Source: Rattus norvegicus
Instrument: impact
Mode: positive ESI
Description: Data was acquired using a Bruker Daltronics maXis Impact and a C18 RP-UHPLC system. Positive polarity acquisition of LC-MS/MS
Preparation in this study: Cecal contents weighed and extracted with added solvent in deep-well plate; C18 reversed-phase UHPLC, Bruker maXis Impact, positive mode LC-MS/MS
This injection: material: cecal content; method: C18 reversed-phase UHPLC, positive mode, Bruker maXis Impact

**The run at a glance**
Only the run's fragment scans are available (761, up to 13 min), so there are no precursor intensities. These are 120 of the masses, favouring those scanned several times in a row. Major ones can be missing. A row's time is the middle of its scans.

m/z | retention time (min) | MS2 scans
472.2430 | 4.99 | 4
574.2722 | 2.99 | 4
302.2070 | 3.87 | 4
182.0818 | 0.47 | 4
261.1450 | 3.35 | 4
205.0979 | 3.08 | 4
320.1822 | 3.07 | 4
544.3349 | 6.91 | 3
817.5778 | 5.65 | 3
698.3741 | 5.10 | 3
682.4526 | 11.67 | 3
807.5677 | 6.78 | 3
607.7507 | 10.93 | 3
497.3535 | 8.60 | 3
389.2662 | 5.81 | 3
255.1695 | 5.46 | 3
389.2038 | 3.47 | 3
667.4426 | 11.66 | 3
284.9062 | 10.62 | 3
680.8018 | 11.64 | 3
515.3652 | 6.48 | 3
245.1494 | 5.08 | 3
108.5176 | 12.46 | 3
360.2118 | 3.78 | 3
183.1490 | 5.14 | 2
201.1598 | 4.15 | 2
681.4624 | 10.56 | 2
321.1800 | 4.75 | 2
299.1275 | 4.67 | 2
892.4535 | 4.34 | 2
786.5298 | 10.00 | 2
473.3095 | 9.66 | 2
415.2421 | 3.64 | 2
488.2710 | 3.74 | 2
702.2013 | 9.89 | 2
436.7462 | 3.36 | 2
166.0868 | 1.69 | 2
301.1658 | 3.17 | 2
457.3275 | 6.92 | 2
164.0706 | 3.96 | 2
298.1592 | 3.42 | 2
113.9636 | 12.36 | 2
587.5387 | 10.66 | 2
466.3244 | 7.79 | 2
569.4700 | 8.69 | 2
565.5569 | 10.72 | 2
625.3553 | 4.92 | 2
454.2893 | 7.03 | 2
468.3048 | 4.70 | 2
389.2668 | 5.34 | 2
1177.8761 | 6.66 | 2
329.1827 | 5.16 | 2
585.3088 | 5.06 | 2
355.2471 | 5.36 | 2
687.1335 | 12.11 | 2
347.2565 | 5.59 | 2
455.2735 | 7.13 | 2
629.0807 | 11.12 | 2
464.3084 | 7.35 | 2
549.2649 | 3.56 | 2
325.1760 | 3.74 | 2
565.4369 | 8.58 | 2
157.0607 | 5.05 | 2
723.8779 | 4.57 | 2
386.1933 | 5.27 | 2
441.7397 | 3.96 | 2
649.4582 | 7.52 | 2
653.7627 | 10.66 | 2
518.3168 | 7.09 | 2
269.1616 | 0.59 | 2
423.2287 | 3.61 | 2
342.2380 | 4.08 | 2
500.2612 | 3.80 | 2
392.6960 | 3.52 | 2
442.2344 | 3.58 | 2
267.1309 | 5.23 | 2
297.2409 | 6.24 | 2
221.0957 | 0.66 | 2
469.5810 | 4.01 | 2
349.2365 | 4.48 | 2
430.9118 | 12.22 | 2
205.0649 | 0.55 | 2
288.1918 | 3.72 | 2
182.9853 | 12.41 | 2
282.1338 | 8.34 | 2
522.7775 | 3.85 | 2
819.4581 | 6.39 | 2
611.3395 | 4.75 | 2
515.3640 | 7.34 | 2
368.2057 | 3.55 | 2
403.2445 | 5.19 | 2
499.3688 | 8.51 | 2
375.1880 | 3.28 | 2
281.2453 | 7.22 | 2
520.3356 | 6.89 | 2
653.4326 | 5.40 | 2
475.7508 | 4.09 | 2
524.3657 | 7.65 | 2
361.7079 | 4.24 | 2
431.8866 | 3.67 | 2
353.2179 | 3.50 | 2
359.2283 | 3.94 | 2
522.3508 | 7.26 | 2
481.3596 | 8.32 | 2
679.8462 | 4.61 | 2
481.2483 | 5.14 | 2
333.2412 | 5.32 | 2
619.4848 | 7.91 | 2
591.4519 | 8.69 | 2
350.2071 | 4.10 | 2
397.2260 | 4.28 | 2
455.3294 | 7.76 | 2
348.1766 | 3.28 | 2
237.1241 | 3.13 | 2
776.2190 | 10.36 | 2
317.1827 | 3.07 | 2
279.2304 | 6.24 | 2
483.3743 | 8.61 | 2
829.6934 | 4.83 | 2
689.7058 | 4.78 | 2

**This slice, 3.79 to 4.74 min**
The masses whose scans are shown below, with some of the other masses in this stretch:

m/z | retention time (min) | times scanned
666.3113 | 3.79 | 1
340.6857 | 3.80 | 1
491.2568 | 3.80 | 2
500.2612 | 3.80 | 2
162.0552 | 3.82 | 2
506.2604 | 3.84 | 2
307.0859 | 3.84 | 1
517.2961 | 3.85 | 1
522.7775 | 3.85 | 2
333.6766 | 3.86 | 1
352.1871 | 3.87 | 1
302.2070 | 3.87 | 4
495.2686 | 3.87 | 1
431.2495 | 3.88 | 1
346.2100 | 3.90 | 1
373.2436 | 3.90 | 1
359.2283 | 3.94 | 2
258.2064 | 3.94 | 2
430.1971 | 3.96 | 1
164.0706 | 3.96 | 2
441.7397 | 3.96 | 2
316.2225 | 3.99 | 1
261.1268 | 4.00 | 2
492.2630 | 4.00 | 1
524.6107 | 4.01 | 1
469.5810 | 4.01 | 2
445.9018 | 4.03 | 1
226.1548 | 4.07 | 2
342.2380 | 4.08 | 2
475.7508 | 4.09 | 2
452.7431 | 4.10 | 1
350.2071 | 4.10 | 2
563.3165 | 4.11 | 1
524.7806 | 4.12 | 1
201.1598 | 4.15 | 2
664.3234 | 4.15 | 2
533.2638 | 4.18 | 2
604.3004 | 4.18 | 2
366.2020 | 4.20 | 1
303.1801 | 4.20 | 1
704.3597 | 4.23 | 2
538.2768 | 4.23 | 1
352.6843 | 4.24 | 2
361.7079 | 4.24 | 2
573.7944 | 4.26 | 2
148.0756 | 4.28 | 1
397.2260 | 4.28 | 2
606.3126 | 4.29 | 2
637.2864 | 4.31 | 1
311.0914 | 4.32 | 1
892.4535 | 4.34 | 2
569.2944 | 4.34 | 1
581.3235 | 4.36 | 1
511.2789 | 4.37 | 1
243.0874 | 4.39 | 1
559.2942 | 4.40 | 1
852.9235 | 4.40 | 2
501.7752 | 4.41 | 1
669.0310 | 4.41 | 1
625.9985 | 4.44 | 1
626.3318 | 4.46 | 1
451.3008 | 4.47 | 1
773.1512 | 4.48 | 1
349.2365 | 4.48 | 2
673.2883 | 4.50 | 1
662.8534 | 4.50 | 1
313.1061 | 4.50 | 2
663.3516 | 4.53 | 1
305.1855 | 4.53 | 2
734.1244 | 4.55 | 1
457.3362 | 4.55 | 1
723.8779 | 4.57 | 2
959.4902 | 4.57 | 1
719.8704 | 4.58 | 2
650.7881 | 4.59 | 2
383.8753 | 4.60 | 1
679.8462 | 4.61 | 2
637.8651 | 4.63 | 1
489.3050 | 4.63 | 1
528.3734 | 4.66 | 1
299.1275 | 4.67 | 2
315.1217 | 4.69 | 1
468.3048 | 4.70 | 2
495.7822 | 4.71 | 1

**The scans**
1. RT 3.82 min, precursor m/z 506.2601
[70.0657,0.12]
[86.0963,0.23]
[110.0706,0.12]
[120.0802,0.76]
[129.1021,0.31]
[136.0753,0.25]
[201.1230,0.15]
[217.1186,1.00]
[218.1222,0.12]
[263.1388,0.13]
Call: Ion C24H36N5O7+, likely [M+H]+ of C24H35N5O7; structure open.
Ranked candidates for C24H35N5O7 [M+H]+: CC(N)C(=O)NC(C)C(=O)NC(Cc1ccccc1)C(=O)N1CCCC1C(=O)NC(C(=O)O)C(C)O (in silico) 7%; CC(NC(=O)C(N)Cc1ccccc1)C(=O)NC(C)C(=O)N1CCCC1C(=O)NC(C(=O)O)C(C)O (in silico) 4%; none of these 89%
Assigned peaks: 70.0657 = C4H8N+; 86.0963 = C5H12N+; 110.0706 = C5H8N3+; 120.0802 = C8H10N+; 129.1021 = C6H13N2O+; 136.0753 = C8H10NO+; 201.1230 = C9H17N2O3+; 217.1186 = C9H17N2O4+

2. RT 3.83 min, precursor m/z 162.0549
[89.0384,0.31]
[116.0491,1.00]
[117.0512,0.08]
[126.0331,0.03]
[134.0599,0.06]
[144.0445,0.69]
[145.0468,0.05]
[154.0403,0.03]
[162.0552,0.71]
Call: Ion C9H8NO2+, likely [M+H]+ of C9H7NO2; structure open. Likely class: Quinolines and derivatives.
Assigned peaks: 89.0384 = C7H5+ loss of C2H3NO2; 116.0491 = C8H6N+ loss of CH2O2; 134.0599 = C8H8NO+ loss of CO; 144.0445 = C9H6NO+ loss of H2O; 162.0552 = C9H8NO2+ precursor

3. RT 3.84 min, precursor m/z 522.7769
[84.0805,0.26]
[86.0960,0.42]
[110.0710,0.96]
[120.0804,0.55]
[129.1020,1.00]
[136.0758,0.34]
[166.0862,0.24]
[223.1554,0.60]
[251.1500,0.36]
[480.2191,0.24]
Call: Small ions: 86.0960 C5H12N+, 84.0805 C5H10N+. Commonly read as 86.0960 (leucine or isoleucine immonium), 84.0805 (lysine or pipecolate immonium), though other structures fit.

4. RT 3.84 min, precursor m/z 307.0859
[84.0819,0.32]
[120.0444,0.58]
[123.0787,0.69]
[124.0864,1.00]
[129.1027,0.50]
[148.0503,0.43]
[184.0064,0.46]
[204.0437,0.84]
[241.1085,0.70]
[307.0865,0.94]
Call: Likely Cc1cc(C)nc(NS(=O)(=O)c2ccc(NC=O)cc2)n1 (C13H14N4O3S, [M+H]+). Likely class: Benzene and substituted derivatives.
Ranked candidates for C13H14N4O3S [M+H]+: Cc1cc(C)nc(NS(=O)(=O)c2ccc(NC=O)cc2)n1 70%; none of these 30%
Assigned peaks: 84.0819 = C5H10N+; 120.0444 = C7H6NO+ loss of C6H9N3O2S; 123.0787 = C8H11O+ loss of C5H4N4O2S; 124.0864 = C6H10N3+ loss of C7H5NO3S; 148.0503 = C7H6N3O+ loss of C6H9NO2S; 184.0064 = C7H6NO3S+ loss of C6H9N3; 204.0437 = C6H10N3O3S+ loss of C7H5N; 241.1085 = C13H13N4O+ loss of H2O2S; 307.0865 = C13H15N4O3S+ precursor

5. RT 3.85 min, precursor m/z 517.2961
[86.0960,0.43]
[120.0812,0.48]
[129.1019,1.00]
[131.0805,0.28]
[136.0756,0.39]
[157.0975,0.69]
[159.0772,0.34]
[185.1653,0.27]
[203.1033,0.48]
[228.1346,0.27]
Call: Ion formula probably C22H41N6O8+.
Assigned peaks: 86.0960 = C5H12N+; 120.0812 = C8H10N+; 129.1019 = C6H13N2O+; 131.0805 = C5H11N2O2+; 136.0756 = C8H10NO+; 157.0975 = C7H13N2O2+; 159.0772 = C6H11N2O3+; 185.1653 = C10H21N2O+

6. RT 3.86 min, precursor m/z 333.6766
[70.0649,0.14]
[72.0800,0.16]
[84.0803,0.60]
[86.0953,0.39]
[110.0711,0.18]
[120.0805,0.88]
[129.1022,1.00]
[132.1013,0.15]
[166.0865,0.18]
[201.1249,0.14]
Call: Small ions: 86.0953 C5H12N+, 84.0803 C5H10N+, 72.0800 C4H10N+, 70.0649 C4H8N+. Commonly read as 86.0953 (leucine or isoleucine immonium), 84.0803 (lysine or pipecolate immonium), though other structures fit.

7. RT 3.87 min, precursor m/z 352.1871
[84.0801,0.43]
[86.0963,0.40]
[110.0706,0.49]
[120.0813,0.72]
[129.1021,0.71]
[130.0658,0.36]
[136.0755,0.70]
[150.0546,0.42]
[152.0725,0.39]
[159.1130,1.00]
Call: Ion C17H26N3O5+, likely [M+H]+ of C17H25N3O5; structure open.
Assigned peaks: 84.0801 = C5H10N+; 86.0963 = C5H12N+; 110.0706 = C5H8N3+; 120.0813 = C8H10N+; 129.1021 = C6H13N2O+; 130.0658 = C9H8N+; 136.0755 = C8H10NO+; 150.0546 = C8H8NO2+; 159.1130 = C7H15N2O2+ loss of C10H11NO3

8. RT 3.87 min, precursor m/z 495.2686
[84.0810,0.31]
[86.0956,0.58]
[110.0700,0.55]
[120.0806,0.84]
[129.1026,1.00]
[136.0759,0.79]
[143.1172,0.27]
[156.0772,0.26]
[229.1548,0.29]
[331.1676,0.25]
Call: Small ions: 86.0956 C5H12N+, 84.0810 C5H10N+. Commonly read as 86.0956 (leucine or isoleucine immonium), 84.0810 (lysine or pipecolate immonium), though other structures fit.

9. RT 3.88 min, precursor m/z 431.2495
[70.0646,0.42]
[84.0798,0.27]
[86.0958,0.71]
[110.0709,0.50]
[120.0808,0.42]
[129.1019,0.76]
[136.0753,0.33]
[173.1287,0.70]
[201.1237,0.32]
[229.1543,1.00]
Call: Ion C19H35N4O7+, likely [M+H]+ of C19H34N4O7; structure open. This scan alone may not settle the call.
Assigned peaks: 70.0646 = C4H8N+; 84.0798 = C5H10N+; 86.0958 = C5H12N+; 110.0709 = C5H8N3+; 120.0808 = C8H10N+; 129.1019 = C6H13N2O+; 136.0753 = C8H10NO+; 173.1287 = C8H17N2O2+; 201.1237 = C9H17N2O3+; 229.1543 = C11H21N2O3+

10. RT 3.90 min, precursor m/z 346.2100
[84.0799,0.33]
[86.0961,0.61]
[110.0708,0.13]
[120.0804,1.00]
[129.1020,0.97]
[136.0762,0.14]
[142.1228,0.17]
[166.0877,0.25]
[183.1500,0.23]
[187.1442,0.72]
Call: Small ions: 86.0961 C5H12N+, 84.0799 C5H10N+. Commonly read as 86.0961 (leucine or isoleucine immonium), 84.0799 (lysine or pipecolate immonium), though other structures fit. Ranked ion formulas (unconfirmed): C19H28N3O3+ 0.24.

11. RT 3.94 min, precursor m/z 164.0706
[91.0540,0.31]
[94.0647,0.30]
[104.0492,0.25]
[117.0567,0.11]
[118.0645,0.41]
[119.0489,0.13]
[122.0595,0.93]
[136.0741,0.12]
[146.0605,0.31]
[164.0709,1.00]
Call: Ion C9H10NO2+, likely [M+H]+ of C9H9NO2; structure open.
Ranked candidates for C9H9NO2 [M+H]+: O=C1CCc2cccc(O)c2N1 25%; 5-hydroxy-3,4-dihydro-2(1h)-quinolinone, O=C1CCc2c(O)cccc2N1 11%; O=C1CCc2cc(O)ccc2N1 6%; none of these 58%
Assigned peaks: 91.0540 = C7H7+ loss of C2H3NO2; 94.0647 = C6H8N+ loss of C3H2O2; 104.0492 = C7H6N+ loss of C2H4O2; 118.0645 = C8H8N+ loss of CH2O2; 119.0489 = C8H7O+ loss of CH3NO; 122.0595 = C7H8NO+ loss of C2H2O; 136.0741 = C8H10NO+ loss of CO; 146.0605 = C9H8NO+ loss of H2O; 164.0709 = C9H10NO2+ precursor

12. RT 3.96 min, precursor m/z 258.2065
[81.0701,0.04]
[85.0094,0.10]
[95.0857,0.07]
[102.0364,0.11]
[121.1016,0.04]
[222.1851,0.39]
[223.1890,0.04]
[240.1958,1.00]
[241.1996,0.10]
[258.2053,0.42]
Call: Ion C14H28NO3+, likely [M+H]+ of C14H27NO3; structure open.
Ranked candidates for C14H27NO3 [M+H]+: CC1NC(CCCCCCCC(=O)O)CCC1O 21%; none of these 79%
Assigned peaks: 81.0701 = C6H9+ loss of C8H19NO3; 95.0857 = C7H11+ loss of C7H17NO3; 121.1016 = C9H13+; 222.1851 = C14H24NO+ loss of 2 H2O; 240.1958 = C14H26NO2+ loss of H2O; 258.2053 = C14H28NO3+ precursor

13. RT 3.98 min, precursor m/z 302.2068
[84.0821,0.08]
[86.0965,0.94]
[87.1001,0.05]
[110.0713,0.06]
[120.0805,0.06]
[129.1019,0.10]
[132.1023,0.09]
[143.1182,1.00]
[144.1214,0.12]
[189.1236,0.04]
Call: Ion C14H28N3O4+, likely [M+H]+ of C14H27N3O4; structure open.
Ranked candidates for C14H27N3O4 [M+H]+: Gly-Ile-Ile, CCC(C)C(NC(=O)C(NC(=O)CN)C(C)CC)C(=O)O 17%; Gly-Leu-Ile, CCC(C)C(NC(=O)C(CC(C)C)NC(=O)CN)C(=O)O 5%; Gly-Ile-Leu, CCC(C)C(NC(=O)CN)C(=O)NC(CC(C)C)C(=O)O 4%; none of these 74%
Assigned peaks: 84.0821 = C5H10N+; 86.0965 = C5H12N+; 110.0713 = C5H8N3+ loss of C9H20O4; 120.0805 = C8H10N+; 129.1019 = C6H13N2O+ loss of C8H15NO3; 132.1023 = C6H14NO2+ loss of C8H14N2O2; 143.1182 = C7H15N2O+ loss of C7H13NO3

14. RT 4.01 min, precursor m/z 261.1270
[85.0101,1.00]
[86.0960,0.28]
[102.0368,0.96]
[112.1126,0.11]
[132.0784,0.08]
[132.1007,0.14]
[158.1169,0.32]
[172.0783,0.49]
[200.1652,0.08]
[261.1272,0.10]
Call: Ion C11H21N2O3S+, likely [M+H]+ of C11H20N2O3S; structure open.
Assigned peaks: 85.0101 = C4H5S+ loss of C7H16N2O3; 86.0960 = C5H12N+ loss of C6H9NO3S; 102.0368 = C4H8NS+ loss of C7H13NO3; 112.1126 = C7H14N+ loss of C4H7NO3S; 132.0784 = C9H10N+; 132.1007 = C6H14NO2+ loss of C5H7NOS; 158.1169 = C8H16NO2+ loss of C3H5NOS; 172.0783 = C8H14NOS+ loss of C3H7NO2; 261.1272 = C11H21N2O3S+ precursor

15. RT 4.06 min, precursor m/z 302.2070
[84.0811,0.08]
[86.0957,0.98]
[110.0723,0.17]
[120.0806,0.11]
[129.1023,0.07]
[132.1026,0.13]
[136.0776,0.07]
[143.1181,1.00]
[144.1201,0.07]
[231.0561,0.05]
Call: Ion C14H28N3O4+, likely [M+H]+ of C14H27N3O4; structure open.
Ranked candidates for C14H27N3O4 [M+H]+: Gly-Ile-Ile, CCC(C)C(NC(=O)C(NC(=O)CN)C(C)CC)C(=O)O 17%; Gly-Leu-Ile, CCC(C)C(NC(=O)C(CC(C)C)NC(=O)CN)C(=O)O 5%; Gly-Ile-Leu, CCC(C)C(NC(=O)CN)C(=O)NC(CC(C)C)C(=O)O 4%; none of these 74%
Assigned peaks: 84.0811 = C5H10N+; 86.0957 = C5H12N+; 120.0806 = C8H10N+; 129.1023 = C6H13N2O+ loss of C8H15NO3; 132.1026 = C6H14NO2+ loss of C8H14N2O2; 143.1181 = C7H15N2O+ loss of C7H13NO3

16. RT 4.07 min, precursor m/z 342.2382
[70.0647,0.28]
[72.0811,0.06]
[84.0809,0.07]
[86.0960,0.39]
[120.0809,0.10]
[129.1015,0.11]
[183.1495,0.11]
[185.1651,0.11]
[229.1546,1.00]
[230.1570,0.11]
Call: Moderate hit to diprotin A, CCC(C)C(N)C(=O)N1CCCC1C(=O)NC(C(=O)O)C(C)CC; C17H31N3O4 as [M+H]+. The formula is firmer than the structure.
Assigned peaks: 70.0647 = C4H8N+; 72.0811 = C4H10N+; 84.0809 = C5H10N+; 86.0960 = C5H12N+; 129.1015 = C6H13N2O+; 183.1495 = C10H19N2O+ loss of C7H13NO3; 229.1546 = C11H21N2O3+ loss of C6H11NO

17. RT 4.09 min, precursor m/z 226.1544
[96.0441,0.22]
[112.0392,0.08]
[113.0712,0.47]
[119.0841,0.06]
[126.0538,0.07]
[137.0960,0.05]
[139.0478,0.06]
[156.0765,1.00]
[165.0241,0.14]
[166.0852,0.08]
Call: Ion C11H20N3O2+, likely [M+H]+ of C11H19N3O2; structure open. Likely class: Diazines.
Ranked candidates for C11H19N3O2 [M+H]+: CCCC(C)C1(CC)C(=N)NC(O)=NC1=O 38%; none of these 62%
Assigned peaks: 96.0441 = C5H6NO+ loss of C6H14N2O; 112.0392 = C5H6NO2+ loss of C6H14N2; 113.0712 = C5H9N2O+ loss of C6H11NO; 119.0841 = C9H11+ loss of C2H9N3O2; 126.0538 = C6H8NO2+ loss of C5H12N2; 137.0960 = C9H13O+ loss of C2H7N3O; 139.0478 = C6H7N2O2+ loss of C5H13N; 156.0765 = C6H10N3O2+ loss of C5H10; 166.0852 = C9H12NO2+ loss of C2H8N2

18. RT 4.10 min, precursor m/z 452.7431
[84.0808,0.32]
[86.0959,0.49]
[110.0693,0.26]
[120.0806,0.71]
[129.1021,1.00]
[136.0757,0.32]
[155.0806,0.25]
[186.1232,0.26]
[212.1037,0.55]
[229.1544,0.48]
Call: Small ions: 86.0959 C5H12N+, 84.0808 C5H10N+. Commonly read as 86.0959 (leucine or isoleucine immonium), 84.0808 (lysine or pipecolate immonium), though other structures fit.

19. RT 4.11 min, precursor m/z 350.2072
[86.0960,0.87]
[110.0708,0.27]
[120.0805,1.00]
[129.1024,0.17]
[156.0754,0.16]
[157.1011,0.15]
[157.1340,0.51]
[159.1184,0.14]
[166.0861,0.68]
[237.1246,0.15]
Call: Ion C18H28N3O4+, likely [M+H]+ of C18H27N3O4; structure open.
Assigned peaks: 86.0960 = C5H12N+; 110.0708 = C5H8N3+; 120.0805 = C8H10N+; 129.1024 = C6H13N2O+; 156.0754 = C6H10N3O2+ loss of C12H18O2; 157.1011 = C12H13+ loss of C6H15N3O4; 157.1340 = C8H17N2O+ loss of C10H11NO3; 166.0861 = C9H12NO2+ loss of C9H16N2O2

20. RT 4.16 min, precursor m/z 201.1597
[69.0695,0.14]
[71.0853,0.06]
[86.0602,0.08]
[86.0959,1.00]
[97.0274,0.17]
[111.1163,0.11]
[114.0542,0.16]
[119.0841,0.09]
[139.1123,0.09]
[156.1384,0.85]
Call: The ion is C10H21N2O2+.
Assigned peaks: 69.0695 = C5H9+ loss of C5H12N2O2; 71.0853 = C5H11+ loss of C5H10N2O2; 86.0602 = C4H8NO+ loss of C6H13NO; 86.0959 = C5H12N+ loss of C5H9NO2; 97.0274 = C5H5O2+; 111.1163 = C8H15+ loss of C2H6N2O2; 114.0542 = C5H8NO2+ loss of C5H13N; 119.0841 = C9H11+; 139.1123 = C9H15O+ loss of CH6N2O; 156.1384 = C9H18NO+ loss of CH3NO

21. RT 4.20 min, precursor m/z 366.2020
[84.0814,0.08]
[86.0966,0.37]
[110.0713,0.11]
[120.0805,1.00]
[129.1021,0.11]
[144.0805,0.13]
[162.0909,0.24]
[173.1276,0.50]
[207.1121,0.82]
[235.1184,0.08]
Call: Ion formula probably C18H28N3O5+. This scan alone may not settle the call.
Ranked candidates for C18H27N3O5 [M+H]+: Ser-Phe-Leu, CC(C)CC(NC(=O)C(Cc1ccccc1)NC(=O)C(N)CO)C(=O)O 11%; Ser-Phe-Ile, CCC(C)C(NC(=O)C(Cc1ccccc1)NC(=O)C(N)CO)C(=O)O 9%; Phe-Ser-Leu, CC(C)CC(NC(=O)C(CO)NC(=O)C(N)Cc1ccccc1)C(=O)O 7%; Leu-Ser-Phe, CC(C)CC(N)C(=O)NC(CO)C(=O)NC(Cc1ccccc1)C(=O)O 6%; Phe-Ser-Ile, CCC(C)C(NC(=O)C(CO)NC(=O)C(N)Cc1ccccc1)C(=O)O 5%; none of these 62%
Assigned peaks: 84.0814 = C5H10N+; 86.0966 = C5H12N+; 110.0713 = C5H8N3+; 120.0805 = C8H10N+; 129.1021 = C6H13N2O+; 144.0805 = C10H10N+; 162.0909 = C10H12NO+; 173.1276 = C8H17N2O2+ loss of C10H11NO3; 207.1121 = C11H15N2O2+ loss of C7H13NO3

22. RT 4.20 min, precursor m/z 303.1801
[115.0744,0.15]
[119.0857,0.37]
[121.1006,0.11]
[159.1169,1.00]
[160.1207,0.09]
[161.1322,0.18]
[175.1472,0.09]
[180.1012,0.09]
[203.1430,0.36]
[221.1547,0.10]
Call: Ion C15H27O6+, likely [M+H]+ of C15H26O6; structure open.
Assigned peaks: 115.0744 = C6H11O2+ loss of C9H16O4; 119.0857 = C9H11+; 121.1006 = C9H13+ loss of C6H14O6; 159.1169 = C12H15+; 161.1322 = C12H17+; 175.1472 = C13H19+; 203.1430 = C14H19O+; 221.1547 = C14H21O2+

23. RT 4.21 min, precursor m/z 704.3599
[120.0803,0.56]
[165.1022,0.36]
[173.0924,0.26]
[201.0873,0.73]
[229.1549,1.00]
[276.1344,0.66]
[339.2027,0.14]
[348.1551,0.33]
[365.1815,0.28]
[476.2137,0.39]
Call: Ion C33H50N7O10+, likely [M+H]+ of C33H49N7O10; structure open. Likely class: Polypeptides.
Assigned peaks: 120.0803 = C8H10N+; 165.1022 = C9H13N2O+; 173.0924 = C7H13N2O3+; 229.1549 = C11H21N2O3+; 476.2137 = C22H30N5O7+

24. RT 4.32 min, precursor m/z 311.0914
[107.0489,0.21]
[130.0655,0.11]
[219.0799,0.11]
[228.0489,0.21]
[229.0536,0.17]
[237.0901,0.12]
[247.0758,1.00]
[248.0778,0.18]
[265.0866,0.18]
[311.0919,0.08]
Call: Ion C18H15O5+, likely [M+H]+ of C18H14O5; structure open.
Assigned peaks: 107.0489 = C7H7O+; 219.0799 = C16H11O+ loss of C2H4O4; 237.0901 = C16H13O2+ loss of C2H2O3; 247.0758 = C17H11O2+ loss of CH2O2 + H2O; 265.0866 = C17H13O3+ loss of CH2O2; 311.0919 = C18H15O5+ precursor

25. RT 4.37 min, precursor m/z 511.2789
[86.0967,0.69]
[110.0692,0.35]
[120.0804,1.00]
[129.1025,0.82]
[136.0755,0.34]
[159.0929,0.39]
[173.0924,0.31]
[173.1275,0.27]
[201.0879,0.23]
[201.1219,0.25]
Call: Small ions: 86.0967 C5H12N+. Commonly read as 86.0967 (leucine or isoleucine immonium), though other structures fit.

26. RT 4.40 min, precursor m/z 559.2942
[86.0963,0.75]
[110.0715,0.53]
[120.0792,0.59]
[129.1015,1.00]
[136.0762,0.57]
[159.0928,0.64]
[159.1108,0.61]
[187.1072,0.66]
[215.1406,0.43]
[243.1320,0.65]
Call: Small ions: 86.0963 C5H12N+. Commonly read as 86.0963 (leucine or isoleucine immonium), though other structures fit.

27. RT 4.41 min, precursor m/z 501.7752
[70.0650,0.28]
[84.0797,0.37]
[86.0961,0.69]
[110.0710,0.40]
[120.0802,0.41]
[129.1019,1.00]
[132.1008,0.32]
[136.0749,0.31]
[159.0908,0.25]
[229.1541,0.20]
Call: Small ions: 86.0961 C5H12N+, 84.0797 C5H10N+, 70.0650 C4H8N+. Commonly read as 86.0961 (leucine or isoleucine immonium), 84.0797 (lysine or pipecolate immonium), 70.0650 (proline immonium), though other structures fit.

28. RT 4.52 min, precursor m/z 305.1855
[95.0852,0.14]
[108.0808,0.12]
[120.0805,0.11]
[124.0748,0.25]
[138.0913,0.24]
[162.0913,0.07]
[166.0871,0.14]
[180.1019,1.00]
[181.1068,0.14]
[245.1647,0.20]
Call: The ion is C17H25N2O3+.
Assigned peaks: 95.0852 = C7H11+; 108.0808 = C7H10N+ loss of C10H15NO3; 120.0805 = C8H10N+ loss of C9H15NO3; 124.0748 = C7H10NO+ loss of C10H15NO2; 138.0913 = C8H12NO+ loss of C9H13NO2; 162.0913 = C10H12NO+ loss of C7H13NO2; 166.0871 = C9H12NO2+ loss of C8H13NO; 180.1019 = C10H14NO2+ loss of C7H11NO; 245.1647 = C15H21N2O+ loss of C2H4O2

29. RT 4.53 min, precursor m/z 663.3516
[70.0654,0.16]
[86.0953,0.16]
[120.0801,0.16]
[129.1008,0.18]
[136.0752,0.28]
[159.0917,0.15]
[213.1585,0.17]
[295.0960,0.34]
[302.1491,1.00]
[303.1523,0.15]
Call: Ion formula probably C35H47N6O7+. This scan alone may not settle the call.
Ranked candidates for C35H46N6O7 [M+H]+: Tynorphin, CC(C)C(N)C(=O)NC(C(=O)NC(Cc1ccc(O)cc1)C(=O)N1CCCC1C(=O)NC(Cc1c[nH]c2ccccc12)C(=O)O)C(C)C 40%; none of these 60%
Assigned peaks: 70.0654 = C4H8N+; 86.0953 = C5H12N+; 120.0801 = C8H10N+; 129.1008 = C6H13N2O+; 136.0752 = C8H10NO+; 159.0917 = C10H11N2+; 213.1585 = C11H21N2O2+

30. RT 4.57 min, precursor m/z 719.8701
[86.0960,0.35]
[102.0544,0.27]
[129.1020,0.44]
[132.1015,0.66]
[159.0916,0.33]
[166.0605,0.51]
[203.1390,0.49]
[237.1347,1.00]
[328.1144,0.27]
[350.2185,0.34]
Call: Small ions: 102.0544 C4H8NO2+, 86.0960 C5H12N+. Commonly read as 86.0960 (leucine or isoleucine immonium), though other structures fit.

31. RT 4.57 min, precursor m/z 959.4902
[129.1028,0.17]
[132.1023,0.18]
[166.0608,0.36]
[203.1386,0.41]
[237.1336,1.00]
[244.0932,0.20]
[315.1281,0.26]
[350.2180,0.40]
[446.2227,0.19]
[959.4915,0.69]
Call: No annotation.

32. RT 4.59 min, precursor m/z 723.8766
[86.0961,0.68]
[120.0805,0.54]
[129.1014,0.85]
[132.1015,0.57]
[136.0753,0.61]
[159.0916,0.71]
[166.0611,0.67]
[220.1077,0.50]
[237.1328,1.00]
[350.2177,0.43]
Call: Small ions: 86.0961 C5H12N+. Commonly read as 86.0961 (leucine or isoleucine immonium), though other structures fit.

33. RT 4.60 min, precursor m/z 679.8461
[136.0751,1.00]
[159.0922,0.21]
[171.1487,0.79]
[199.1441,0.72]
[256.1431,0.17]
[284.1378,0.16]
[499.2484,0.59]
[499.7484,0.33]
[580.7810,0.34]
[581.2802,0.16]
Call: No confident match or formula.

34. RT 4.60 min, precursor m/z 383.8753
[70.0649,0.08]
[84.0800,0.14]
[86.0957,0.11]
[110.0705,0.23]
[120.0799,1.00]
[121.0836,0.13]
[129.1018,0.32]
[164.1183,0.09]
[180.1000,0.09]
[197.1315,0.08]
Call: Small ions: 86.0957 C5H12N+, 84.0800 C5H10N+, 70.0649 C4H8N+.

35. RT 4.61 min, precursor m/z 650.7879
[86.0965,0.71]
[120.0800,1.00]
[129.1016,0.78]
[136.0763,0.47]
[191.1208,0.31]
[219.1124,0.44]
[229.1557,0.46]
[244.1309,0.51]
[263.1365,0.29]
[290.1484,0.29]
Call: Small ions: 86.0965 C5H12N+. Commonly read as 86.0965 (leucine or isoleucine immonium), though other structures fit.

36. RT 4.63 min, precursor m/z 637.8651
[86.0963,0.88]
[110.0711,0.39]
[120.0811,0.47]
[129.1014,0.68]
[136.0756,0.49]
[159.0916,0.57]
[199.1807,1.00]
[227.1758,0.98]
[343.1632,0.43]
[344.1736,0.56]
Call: Small ions: 86.0963 C5H12N+. Commonly read as 86.0963 (leucine or isoleucine immonium), though other structures fit.

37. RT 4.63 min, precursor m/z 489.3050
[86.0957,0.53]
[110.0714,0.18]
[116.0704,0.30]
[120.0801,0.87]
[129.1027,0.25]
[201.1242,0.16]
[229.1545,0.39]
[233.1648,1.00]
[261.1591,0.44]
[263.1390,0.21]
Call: Ion formula probably C26H41N4O5+.
Assigned peaks: 86.0957 = C5H12N+; 110.0714 = C5H8N3+; 116.0704 = C5H10NO2+; 120.0801 = C8H10N+; 129.1027 = C6H13N2O+; 229.1545 = C11H21N2O3+; 233.1648 = C14H21N2O+; 261.1591 = C15H21N2O2+

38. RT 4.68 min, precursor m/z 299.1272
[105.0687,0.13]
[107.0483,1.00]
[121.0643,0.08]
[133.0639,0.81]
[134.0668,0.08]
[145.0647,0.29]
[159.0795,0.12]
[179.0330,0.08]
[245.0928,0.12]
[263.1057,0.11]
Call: Level 3: C18H18O4 | [M+H]+ | Enterolactone or isomer | O=C1OCC(Cc2cccc(O)c2)C1Cc1cccc(O)c1.
Assigned peaks: 105.0687 = C8H9+ loss of C10H10O4; 107.0483 = C7H7O+ loss of C11H12O3; 121.0643 = C8H9O+ loss of C10H10O3; 133.0639 = C9H9O+ loss of C9H10O3; 145.0647 = C10H9O+ loss of C8H10O3; 159.0795 = C11H11O+ loss of C7H8O3; 245.0928 = C18H13O+ loss of 3 H2O; 263.1057 = C18H15O2+ loss of 2 H2O

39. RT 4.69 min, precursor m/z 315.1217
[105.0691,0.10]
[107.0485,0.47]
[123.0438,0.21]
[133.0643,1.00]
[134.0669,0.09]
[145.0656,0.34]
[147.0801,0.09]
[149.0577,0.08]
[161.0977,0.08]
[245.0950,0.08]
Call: Ion C18H19O5+, likely [M+H]+ of C18H18O5; structure open.
Ranked candidates for C18H18O5 [M+H]+: 5-Hydroxyenterolactone, O=C1OCC(Cc2cccc(O)c2)C1Cc1cc(O)cc(O)c1 21%; 4'-Hydroxyenterolactone, O=C1OCC(Cc2ccc(O)c(O)c2)C1Cc1cccc(O)c1 10%; 4-Hydroxyenterolactone, O=C1OCC(Cc2cccc(O)c2)C1Cc1ccc(O)c(O)c1 8%; 2-Hydroxyenterolactone, O=C1OCC(Cc2cccc(O)c2)C1Cc1cccc(O)c1O 4%; 6-Hydroxyenterolactone, O=C1OCC(Cc2cccc(O)c2)C1Cc1cc(O)ccc1O 4%; none of these 53%
Assigned peaks: 105.0691 = C8H9+; 107.0485 = C7H7O+; 123.0438 = C7H7O2+ loss of C11H12O3; 133.0643 = C9H9O+ loss of C9H10O4; 145.0656 = C10H9O+ loss of C8H10O4; 147.0801 = C10H11O+ loss of C8H8O4; 149.0577 = C9H9O2+ loss of C9H10O3

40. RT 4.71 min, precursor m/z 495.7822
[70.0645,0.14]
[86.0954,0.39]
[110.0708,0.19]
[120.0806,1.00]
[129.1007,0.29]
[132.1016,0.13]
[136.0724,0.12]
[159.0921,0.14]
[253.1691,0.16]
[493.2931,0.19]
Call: Small ions: 86.0954 C5H12N+, 70.0645 C4H8N+. Commonly read as 86.0954 (leucine or isoleucine immonium), though other structures fit.

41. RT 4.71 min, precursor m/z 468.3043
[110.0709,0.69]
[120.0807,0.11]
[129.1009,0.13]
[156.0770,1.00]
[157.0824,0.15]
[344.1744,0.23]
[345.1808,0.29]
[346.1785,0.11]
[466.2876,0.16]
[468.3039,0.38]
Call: Ion C24H42N3O6+, likely [M+H]+ of C24H41N3O6; structure open. This scan alone may not settle the call.
Ranked candidates for C24H41N3O6 [M+H]+: CCCCCCCCC1OOC(CCCCCCCC(=O)NC(Cc2cnc[nH]2)C(=O)O)O1 (in silico) 14%; none of these 86%
Assigned peaks: 110.0709 = C5H8N3+; 120.0807 = C8H10N+; 129.1009 = C6H13N2O+; 156.0770 = C6H10N3O2+; 468.3039 = C24H42N3O6+ precursor

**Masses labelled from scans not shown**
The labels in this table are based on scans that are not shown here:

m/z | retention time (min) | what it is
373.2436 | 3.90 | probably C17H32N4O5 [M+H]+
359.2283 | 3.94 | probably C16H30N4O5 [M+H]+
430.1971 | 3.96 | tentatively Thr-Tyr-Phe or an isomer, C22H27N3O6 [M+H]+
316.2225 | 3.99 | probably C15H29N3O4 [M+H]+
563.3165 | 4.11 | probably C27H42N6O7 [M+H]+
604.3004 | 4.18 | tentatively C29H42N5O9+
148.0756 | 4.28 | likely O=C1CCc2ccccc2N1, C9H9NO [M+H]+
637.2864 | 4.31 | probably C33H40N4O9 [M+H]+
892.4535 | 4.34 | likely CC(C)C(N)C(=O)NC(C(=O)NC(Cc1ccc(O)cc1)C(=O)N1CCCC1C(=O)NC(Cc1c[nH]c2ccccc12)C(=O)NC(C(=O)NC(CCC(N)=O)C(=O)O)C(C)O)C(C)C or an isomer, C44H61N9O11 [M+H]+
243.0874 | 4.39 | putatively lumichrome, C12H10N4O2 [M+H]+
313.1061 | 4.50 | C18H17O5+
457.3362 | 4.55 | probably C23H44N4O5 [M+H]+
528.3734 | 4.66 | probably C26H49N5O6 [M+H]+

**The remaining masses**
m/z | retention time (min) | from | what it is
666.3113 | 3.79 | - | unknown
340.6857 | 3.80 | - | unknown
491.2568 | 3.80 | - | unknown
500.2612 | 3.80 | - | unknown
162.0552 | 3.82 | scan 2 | probably C9H7NO2 [M+H]+
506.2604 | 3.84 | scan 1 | probably C24H35N5O7 [M+H]+
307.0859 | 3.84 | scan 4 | likely Cc1cc(C)nc(NS(=O)(=O)c2ccc(NC=O)cc2)n1, C13H14N4O3S [M+H]+
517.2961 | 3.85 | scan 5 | tentatively C22H41N6O8+
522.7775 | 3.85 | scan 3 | unknown
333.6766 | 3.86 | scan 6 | unknown
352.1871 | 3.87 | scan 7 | probably C17H25N3O5 [M+H]+
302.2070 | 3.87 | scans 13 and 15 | probably C14H27N3O4 [M+H]+
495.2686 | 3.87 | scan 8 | unknown
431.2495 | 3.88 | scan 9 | probably C19H34N4O7 [M+H]+
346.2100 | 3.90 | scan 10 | unknown
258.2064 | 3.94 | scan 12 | probably C14H27NO3 [M+H]+
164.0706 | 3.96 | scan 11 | probably C9H9NO2 [M+H]+
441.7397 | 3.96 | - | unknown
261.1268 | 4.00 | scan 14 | probably C11H20N2O3S [M+H]+
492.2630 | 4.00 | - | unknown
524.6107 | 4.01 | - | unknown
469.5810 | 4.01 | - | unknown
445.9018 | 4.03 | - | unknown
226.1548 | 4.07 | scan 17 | probably C11H19N3O2 [M+H]+
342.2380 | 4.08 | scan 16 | tentatively diprotin A or an isomer, C17H31N3O4 [M+H]+
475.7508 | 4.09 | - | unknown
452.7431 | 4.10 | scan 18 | unknown
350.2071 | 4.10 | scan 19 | probably C18H27N3O4 [M+H]+
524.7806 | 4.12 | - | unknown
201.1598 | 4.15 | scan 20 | C10H21N2O2+
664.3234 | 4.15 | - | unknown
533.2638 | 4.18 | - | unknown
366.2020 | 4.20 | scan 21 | tentatively C18H28N3O5+
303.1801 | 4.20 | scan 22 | probably C15H26O6 [M+H]+
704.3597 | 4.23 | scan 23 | probably C33H49N7O10 [M+H]+
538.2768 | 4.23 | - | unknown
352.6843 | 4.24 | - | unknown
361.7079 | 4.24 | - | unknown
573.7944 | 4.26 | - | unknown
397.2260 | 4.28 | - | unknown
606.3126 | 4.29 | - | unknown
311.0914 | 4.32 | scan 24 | probably C18H14O5 [M+H]+
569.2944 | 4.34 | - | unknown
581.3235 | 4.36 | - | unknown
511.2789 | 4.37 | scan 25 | unknown
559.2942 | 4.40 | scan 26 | unknown
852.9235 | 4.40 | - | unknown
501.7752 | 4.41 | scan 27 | unknown
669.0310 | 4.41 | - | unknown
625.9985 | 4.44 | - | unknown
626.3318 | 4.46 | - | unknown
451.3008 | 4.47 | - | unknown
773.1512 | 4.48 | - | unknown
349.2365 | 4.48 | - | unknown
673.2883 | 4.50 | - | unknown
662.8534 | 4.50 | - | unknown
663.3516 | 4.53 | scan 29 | tentatively C35H47N6O7+
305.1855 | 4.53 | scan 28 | C17H25N2O3+
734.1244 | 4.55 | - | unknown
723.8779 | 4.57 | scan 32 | unknown
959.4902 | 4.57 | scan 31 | unknown
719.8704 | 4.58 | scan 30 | unknown
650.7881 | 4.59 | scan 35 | unknown
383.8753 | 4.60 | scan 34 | unknown
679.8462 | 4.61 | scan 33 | unknown
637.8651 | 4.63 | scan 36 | unknown
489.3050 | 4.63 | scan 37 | tentatively C26H41N4O5+
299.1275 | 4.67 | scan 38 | tentatively Enterolactone or an isomer, C18H18O4 [M+H]+
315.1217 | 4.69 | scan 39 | probably C18H18O5 [M+H]+
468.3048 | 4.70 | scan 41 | probably C24H41N3O6 [M+H]+
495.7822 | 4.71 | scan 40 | unknown